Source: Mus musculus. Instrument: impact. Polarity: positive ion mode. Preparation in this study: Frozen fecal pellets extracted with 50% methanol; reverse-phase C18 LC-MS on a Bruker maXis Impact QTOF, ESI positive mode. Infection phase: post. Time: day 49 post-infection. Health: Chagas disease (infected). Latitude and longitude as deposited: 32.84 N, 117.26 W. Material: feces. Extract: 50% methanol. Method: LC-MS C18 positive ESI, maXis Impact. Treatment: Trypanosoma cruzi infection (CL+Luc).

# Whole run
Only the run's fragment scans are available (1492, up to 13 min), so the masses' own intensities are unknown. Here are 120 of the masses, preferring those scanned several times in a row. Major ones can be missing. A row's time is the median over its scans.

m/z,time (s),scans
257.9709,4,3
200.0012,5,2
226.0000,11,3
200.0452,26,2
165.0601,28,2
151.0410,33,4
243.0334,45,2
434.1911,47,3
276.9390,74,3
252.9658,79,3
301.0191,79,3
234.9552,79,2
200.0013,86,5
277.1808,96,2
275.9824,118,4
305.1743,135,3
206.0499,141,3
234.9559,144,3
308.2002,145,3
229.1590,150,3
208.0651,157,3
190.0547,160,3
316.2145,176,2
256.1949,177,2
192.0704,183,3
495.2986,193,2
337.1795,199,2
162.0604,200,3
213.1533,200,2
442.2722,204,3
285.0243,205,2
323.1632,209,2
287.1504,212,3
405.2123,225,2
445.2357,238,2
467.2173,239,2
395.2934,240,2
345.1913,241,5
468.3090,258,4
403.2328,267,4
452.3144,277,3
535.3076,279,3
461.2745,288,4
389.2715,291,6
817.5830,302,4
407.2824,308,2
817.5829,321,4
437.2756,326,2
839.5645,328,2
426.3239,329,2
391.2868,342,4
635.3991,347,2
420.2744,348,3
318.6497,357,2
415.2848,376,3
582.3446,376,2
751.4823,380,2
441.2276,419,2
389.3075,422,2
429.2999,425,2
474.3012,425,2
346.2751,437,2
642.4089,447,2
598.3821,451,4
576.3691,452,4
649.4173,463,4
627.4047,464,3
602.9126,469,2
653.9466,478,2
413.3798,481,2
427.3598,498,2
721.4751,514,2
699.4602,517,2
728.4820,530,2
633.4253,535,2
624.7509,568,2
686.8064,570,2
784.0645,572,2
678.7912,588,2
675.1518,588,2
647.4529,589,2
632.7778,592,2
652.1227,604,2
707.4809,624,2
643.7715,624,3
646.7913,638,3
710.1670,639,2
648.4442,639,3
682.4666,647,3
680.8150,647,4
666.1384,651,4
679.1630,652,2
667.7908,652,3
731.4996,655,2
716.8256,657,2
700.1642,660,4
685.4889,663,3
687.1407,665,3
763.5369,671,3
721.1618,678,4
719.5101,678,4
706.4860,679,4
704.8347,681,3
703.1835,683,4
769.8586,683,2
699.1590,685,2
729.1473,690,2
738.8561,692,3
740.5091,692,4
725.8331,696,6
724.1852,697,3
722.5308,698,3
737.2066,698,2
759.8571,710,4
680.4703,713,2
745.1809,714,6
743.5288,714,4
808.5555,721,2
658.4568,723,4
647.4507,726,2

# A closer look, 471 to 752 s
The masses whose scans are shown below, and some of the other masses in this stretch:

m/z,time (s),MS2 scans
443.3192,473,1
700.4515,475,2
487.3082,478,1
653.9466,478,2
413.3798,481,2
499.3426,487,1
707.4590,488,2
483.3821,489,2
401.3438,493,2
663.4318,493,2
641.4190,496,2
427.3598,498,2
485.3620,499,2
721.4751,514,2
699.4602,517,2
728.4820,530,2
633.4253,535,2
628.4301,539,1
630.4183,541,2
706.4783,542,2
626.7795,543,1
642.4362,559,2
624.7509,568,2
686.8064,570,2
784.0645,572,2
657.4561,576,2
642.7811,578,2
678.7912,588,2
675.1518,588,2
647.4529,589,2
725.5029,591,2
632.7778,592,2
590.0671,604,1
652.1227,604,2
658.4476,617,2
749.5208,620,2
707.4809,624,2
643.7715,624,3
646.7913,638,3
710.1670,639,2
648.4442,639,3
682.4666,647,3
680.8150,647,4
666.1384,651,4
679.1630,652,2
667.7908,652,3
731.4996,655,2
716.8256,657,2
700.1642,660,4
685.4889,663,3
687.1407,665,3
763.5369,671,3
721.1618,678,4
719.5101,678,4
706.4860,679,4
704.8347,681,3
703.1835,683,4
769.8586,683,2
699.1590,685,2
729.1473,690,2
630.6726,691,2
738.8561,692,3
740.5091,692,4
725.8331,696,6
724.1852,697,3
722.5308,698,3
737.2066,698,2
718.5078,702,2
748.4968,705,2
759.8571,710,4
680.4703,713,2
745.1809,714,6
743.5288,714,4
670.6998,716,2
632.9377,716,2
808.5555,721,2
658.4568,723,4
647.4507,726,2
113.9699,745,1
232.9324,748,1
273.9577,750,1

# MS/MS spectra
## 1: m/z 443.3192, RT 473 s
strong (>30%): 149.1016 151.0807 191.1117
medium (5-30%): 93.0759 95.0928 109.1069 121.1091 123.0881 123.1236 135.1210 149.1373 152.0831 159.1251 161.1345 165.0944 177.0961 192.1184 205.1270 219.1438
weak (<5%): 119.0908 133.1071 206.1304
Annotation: Ion formula probably C28H43O4+. A better scan would help confirm this. Some main peaks are unassigned, so the spectrum may be mixed.

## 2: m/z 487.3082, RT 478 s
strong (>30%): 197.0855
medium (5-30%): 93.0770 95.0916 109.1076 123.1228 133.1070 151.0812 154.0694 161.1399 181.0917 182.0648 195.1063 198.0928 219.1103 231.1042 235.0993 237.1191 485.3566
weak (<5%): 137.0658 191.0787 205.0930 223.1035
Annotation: Ion formula probably C29H43O6+. Some main peaks are unassigned, so the spectrum may be mixed.

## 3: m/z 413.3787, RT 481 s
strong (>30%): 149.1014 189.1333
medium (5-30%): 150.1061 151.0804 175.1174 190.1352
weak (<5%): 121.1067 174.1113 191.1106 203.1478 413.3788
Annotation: Ion formula probably C29H49O+. A better scan would help confirm this. Some main peaks are unassigned, so the spectrum may be mixed.

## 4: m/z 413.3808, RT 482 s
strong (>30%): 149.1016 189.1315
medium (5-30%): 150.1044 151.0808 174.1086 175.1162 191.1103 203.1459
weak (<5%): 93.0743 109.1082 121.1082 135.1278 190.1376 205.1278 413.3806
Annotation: Ion formula probably C29H49O+. A better scan would help confirm this. Some main peaks are unassigned, so the spectrum may be mixed.

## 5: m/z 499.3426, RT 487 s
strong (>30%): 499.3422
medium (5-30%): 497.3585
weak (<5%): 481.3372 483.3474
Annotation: Ion formula probably C29H48NaO5+. A better scan would help confirm this.

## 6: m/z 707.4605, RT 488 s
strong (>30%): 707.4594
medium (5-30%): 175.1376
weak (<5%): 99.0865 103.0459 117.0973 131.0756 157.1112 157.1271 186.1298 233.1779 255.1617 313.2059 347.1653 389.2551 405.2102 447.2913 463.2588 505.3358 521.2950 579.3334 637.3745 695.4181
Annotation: Ion formula probably C34H68NaO13+. A better scan would help confirm this.

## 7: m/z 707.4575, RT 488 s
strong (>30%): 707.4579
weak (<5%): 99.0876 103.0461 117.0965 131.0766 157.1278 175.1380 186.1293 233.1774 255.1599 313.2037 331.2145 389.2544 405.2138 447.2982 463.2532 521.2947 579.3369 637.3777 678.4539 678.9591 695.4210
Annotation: Ion formula probably C34H68NaO13+. A better scan would help confirm this.

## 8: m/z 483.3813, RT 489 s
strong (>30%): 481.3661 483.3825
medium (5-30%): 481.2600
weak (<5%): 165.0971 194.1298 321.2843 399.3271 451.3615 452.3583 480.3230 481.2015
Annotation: Ion formula probably C30H52NaO3+. A better scan would help confirm this.

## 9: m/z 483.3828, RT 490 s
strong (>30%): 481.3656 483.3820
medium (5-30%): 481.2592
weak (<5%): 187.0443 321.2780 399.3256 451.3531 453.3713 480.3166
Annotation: Ion formula probably C30H52NaO3+. A better scan would help confirm this.

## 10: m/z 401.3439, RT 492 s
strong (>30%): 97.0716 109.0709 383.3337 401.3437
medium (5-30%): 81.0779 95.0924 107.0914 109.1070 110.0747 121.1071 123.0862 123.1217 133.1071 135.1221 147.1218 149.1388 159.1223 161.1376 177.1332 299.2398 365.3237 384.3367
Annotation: Likely formula C27H44O2 ([M+H]+, ion C27H45O2+). Some main peaks are unassigned, so the spectrum may be mixed.

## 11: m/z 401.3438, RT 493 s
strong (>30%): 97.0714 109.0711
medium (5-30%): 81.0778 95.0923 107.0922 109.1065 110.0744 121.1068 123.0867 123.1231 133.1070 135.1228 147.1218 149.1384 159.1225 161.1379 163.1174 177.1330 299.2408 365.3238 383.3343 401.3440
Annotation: Likely formula C27H44O2 ([M+H]+, ion C27H45O2+). Some main peaks are unassigned, so the spectrum may be mixed.

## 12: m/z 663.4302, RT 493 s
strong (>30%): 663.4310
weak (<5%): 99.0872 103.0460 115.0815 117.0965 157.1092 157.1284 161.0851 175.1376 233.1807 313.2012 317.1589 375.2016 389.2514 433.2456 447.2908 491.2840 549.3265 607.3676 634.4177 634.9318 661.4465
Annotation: Precursor loses C4H8 to 607.3676.

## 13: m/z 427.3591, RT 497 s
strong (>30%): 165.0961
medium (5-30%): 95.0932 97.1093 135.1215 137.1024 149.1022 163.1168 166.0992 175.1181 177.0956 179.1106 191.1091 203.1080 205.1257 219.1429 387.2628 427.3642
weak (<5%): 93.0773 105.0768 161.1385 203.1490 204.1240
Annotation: Ion formula probably C29H47O2+. A better scan would help confirm this. Some main peaks are unassigned, so the spectrum may be mixed.

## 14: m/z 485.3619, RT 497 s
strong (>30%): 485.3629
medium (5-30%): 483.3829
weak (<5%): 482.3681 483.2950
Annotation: Composition C29H50NaO4+; not identified further. Another ion of the same compound would help confirm this.

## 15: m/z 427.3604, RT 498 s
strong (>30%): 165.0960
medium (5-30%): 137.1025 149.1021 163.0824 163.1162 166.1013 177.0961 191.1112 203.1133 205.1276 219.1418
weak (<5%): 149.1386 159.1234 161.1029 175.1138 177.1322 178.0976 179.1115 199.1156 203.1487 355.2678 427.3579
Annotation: Composition C29H47O2+; not identified further. A better scan would help confirm this. Some main peaks are unassigned, so the spectrum may be mixed.

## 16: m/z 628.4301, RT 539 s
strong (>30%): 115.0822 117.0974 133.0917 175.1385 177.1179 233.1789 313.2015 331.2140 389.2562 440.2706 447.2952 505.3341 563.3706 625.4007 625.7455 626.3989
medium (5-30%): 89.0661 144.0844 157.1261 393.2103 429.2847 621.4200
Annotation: Likely siloxane background ion. A better scan would help confirm this. (p = 0.93)

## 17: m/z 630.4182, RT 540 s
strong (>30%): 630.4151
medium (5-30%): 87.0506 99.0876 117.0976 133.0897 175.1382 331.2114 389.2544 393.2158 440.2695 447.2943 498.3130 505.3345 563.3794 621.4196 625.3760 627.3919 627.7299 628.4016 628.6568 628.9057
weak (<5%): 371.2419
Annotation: Likely siloxane background ion. A better scan would help confirm this. (p = 0.93)

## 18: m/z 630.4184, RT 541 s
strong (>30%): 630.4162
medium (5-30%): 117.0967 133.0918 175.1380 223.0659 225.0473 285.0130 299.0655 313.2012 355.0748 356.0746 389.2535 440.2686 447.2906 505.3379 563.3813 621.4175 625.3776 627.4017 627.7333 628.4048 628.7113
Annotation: Likely siloxane background ion. A better scan would help confirm this. (p = 0.93)

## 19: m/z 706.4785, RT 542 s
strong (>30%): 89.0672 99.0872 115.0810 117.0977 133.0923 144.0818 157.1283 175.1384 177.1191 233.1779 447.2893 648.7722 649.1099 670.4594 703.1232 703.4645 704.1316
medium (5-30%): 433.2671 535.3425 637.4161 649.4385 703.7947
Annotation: Precursor loses 2 H2O to 670.4594. Low-mass fragments fit 144.0818 C10H10N+.

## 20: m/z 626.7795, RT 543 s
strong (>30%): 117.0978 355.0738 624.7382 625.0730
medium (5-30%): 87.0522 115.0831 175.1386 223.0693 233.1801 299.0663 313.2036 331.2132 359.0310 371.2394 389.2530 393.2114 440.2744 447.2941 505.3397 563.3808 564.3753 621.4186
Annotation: Likely siloxane background ion. (p = 0.95)

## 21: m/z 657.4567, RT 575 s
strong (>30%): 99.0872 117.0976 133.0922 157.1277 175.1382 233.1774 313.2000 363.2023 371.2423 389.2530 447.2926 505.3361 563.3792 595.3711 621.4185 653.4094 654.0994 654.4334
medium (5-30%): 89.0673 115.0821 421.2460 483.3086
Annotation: Ion formula probably C34H66NaO10+. The call may need more than this one scan. Some main peaks are unassigned, so the spectrum may be mixed.

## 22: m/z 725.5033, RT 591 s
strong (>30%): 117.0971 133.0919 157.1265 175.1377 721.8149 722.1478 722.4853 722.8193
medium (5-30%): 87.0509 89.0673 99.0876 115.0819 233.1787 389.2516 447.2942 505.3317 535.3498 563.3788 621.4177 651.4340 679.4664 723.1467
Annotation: Precursor loses C2H6O to 679.4664.

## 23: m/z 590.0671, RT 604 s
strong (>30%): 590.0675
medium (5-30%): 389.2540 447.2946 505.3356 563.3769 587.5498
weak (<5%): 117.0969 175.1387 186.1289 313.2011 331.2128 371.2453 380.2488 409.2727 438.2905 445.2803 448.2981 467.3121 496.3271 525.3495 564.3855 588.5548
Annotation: Likely inorganic or metal-containing ion. A better scan would help confirm this. (p = 0.78)

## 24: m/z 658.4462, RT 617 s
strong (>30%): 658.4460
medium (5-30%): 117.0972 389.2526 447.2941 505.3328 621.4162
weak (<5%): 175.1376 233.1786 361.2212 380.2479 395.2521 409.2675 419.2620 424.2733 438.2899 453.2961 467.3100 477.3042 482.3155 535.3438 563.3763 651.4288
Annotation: Formula candidates: C35H65NO8P+ 0.19.

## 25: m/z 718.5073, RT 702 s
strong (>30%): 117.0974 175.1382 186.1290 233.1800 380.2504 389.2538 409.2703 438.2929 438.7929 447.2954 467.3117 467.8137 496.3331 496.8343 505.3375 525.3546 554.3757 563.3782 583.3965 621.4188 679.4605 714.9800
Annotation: Formula candidates: C38H73NO9P+ 0.10.

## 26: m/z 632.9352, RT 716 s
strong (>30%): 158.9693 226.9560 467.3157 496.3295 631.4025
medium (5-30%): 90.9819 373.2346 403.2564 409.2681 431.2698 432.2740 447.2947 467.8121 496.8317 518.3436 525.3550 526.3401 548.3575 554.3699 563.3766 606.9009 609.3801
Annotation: Likely inorganic or metal-containing ion. A better scan would help confirm this. (p = 0.69)

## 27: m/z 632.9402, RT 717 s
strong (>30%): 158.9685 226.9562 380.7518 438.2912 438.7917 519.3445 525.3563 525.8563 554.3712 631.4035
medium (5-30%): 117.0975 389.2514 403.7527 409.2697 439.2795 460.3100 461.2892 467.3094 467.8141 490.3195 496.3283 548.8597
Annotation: Likely inorganic or metal-containing ion. A better scan would help confirm this. (p = 0.62)

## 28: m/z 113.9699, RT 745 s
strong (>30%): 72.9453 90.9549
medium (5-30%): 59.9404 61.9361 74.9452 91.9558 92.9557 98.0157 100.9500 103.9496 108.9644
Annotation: Likely inorganic or metal-containing ion. (p = 0.80)

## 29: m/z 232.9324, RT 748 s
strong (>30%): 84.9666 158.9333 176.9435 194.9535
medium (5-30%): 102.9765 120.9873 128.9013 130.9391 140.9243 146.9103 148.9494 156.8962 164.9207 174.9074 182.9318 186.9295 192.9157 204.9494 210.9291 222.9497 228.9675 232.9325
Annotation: Likely inorganic or metal-containing ion. (p = 0.80)

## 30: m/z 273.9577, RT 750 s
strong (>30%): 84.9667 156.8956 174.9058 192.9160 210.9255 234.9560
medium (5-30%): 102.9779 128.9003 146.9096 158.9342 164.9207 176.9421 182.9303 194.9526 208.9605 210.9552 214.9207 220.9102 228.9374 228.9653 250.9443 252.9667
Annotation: Likely inorganic or metal-containing ion. (p = 0.80)

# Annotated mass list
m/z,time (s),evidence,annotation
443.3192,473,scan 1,tentatively C28H43O4+ (the spectrum may be mixed)
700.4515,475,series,"likely an ethoxylated polymer, in a series with steps of C2H4O"
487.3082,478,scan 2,tentatively C29H43O6+ (the spectrum may be mixed)
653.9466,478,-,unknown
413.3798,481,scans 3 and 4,tentatively C29H49O+ (the spectrum may be mixed)
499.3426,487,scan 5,tentatively C29H48NaO5+
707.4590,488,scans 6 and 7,"tentatively C34H68NaO13+, in a PEG-type series, so probably a contaminant"
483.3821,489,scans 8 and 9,tentatively C30H52NaO3+
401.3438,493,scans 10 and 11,probably C27H44O2 [M+H]+ (the spectrum may be mixed)
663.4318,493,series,"likely an ethoxylated polymer, in a series with steps of C2H4O"
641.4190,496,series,"likely an ethoxylated polymer, in a series with steps of C2H4O"
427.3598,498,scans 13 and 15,tentatively C29H47O2+ (the spectrum may be mixed)
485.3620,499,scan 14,probably C29H50NaO4+
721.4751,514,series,"likely an ethoxylated polymer, in a series with steps of C2H4O"
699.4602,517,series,"likely an ethoxylated polymer, in a series with steps of C2H4O"
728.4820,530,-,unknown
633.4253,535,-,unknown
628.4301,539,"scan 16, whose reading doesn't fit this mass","likely an ethoxylated polymer, in a series with steps of C2H4O"
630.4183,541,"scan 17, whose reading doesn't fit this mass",unknown
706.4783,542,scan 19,unknown
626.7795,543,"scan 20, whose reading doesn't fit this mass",unknown
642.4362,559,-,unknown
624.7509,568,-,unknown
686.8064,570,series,"likely an ethoxylated polymer, in a series with steps of C2H4O"
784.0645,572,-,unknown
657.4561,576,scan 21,"tentatively C34H66NaO10+ (the spectrum may be mixed), in a PEG-type series, so probably a contaminant"
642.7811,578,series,"likely an ethoxylated polymer, in a series with steps of C2H4O"
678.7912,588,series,"likely an ethoxylated polymer, in a series with steps of C2H4O"
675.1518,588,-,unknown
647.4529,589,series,"likely an ethoxylated polymer, in a series with steps of C2H4O"
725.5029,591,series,"likely an ethoxylated polymer, in a series with steps of C2H4O"
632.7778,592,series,"likely an ethoxylated polymer, in a series with steps of C2H4O"
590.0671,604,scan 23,probably an inorganic or metal-containing ion
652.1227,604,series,"likely an ethoxylated polymer, in a series with steps of C2H4O"
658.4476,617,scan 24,unknown
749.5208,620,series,"likely an ethoxylated polymer, in a series with steps of C2H4O"
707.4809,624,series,"likely an ethoxylated polymer, in a series with steps of C2H4O"
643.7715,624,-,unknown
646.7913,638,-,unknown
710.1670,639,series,"likely an ethoxylated polymer, in a series with steps of C2H4O"
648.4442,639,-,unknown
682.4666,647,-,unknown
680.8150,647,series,"likely an ethoxylated polymer, in a series with steps of C2H4O"
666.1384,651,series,"likely an ethoxylated polymer, in a series with steps of C2H4O"
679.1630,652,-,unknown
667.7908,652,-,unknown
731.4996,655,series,"likely an ethoxylated polymer, in a series with steps of C2H4O"
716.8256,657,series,"likely an ethoxylated polymer, in a series with steps of C2H4O"
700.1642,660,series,"likely an ethoxylated polymer, in a series with steps of C2H4O"
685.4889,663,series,"likely an ethoxylated polymer, in a series with steps of C2H4O"
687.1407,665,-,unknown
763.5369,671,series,"likely an ethoxylated polymer, in a series with steps of C2H4O"
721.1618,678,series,"likely an ethoxylated polymer, in a series with steps of C2H4O"
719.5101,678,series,"likely an ethoxylated polymer, in a series with steps of C2H4O"
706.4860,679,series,"likely an ethoxylated polymer, in a series with steps of C2H4O"
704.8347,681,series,"likely an ethoxylated polymer, in a series with steps of C2H4O"
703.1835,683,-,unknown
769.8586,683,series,"likely an ethoxylated polymer, in a series with steps of C2H4O"
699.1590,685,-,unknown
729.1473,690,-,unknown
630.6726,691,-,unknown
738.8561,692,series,"likely an ethoxylated polymer, in a series with steps of C2H4O"
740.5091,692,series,"likely an ethoxylated polymer, in a series with steps of C2H4O"
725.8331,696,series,"likely an ethoxylated polymer, in a series with steps of C2H4O"
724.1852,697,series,"likely an ethoxylated polymer, in a series with steps of C2H4O"
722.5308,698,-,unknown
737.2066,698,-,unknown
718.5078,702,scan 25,unknown
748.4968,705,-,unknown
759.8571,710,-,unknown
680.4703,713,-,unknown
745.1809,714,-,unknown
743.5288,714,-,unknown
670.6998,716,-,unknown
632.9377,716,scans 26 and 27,probably an inorganic or metal-containing ion
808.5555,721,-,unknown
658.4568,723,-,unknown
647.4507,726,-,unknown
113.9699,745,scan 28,probably an inorganic or metal-containing ion
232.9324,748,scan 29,probably an inorganic or metal-containing ion
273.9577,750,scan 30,probably an inorganic or metal-containing ion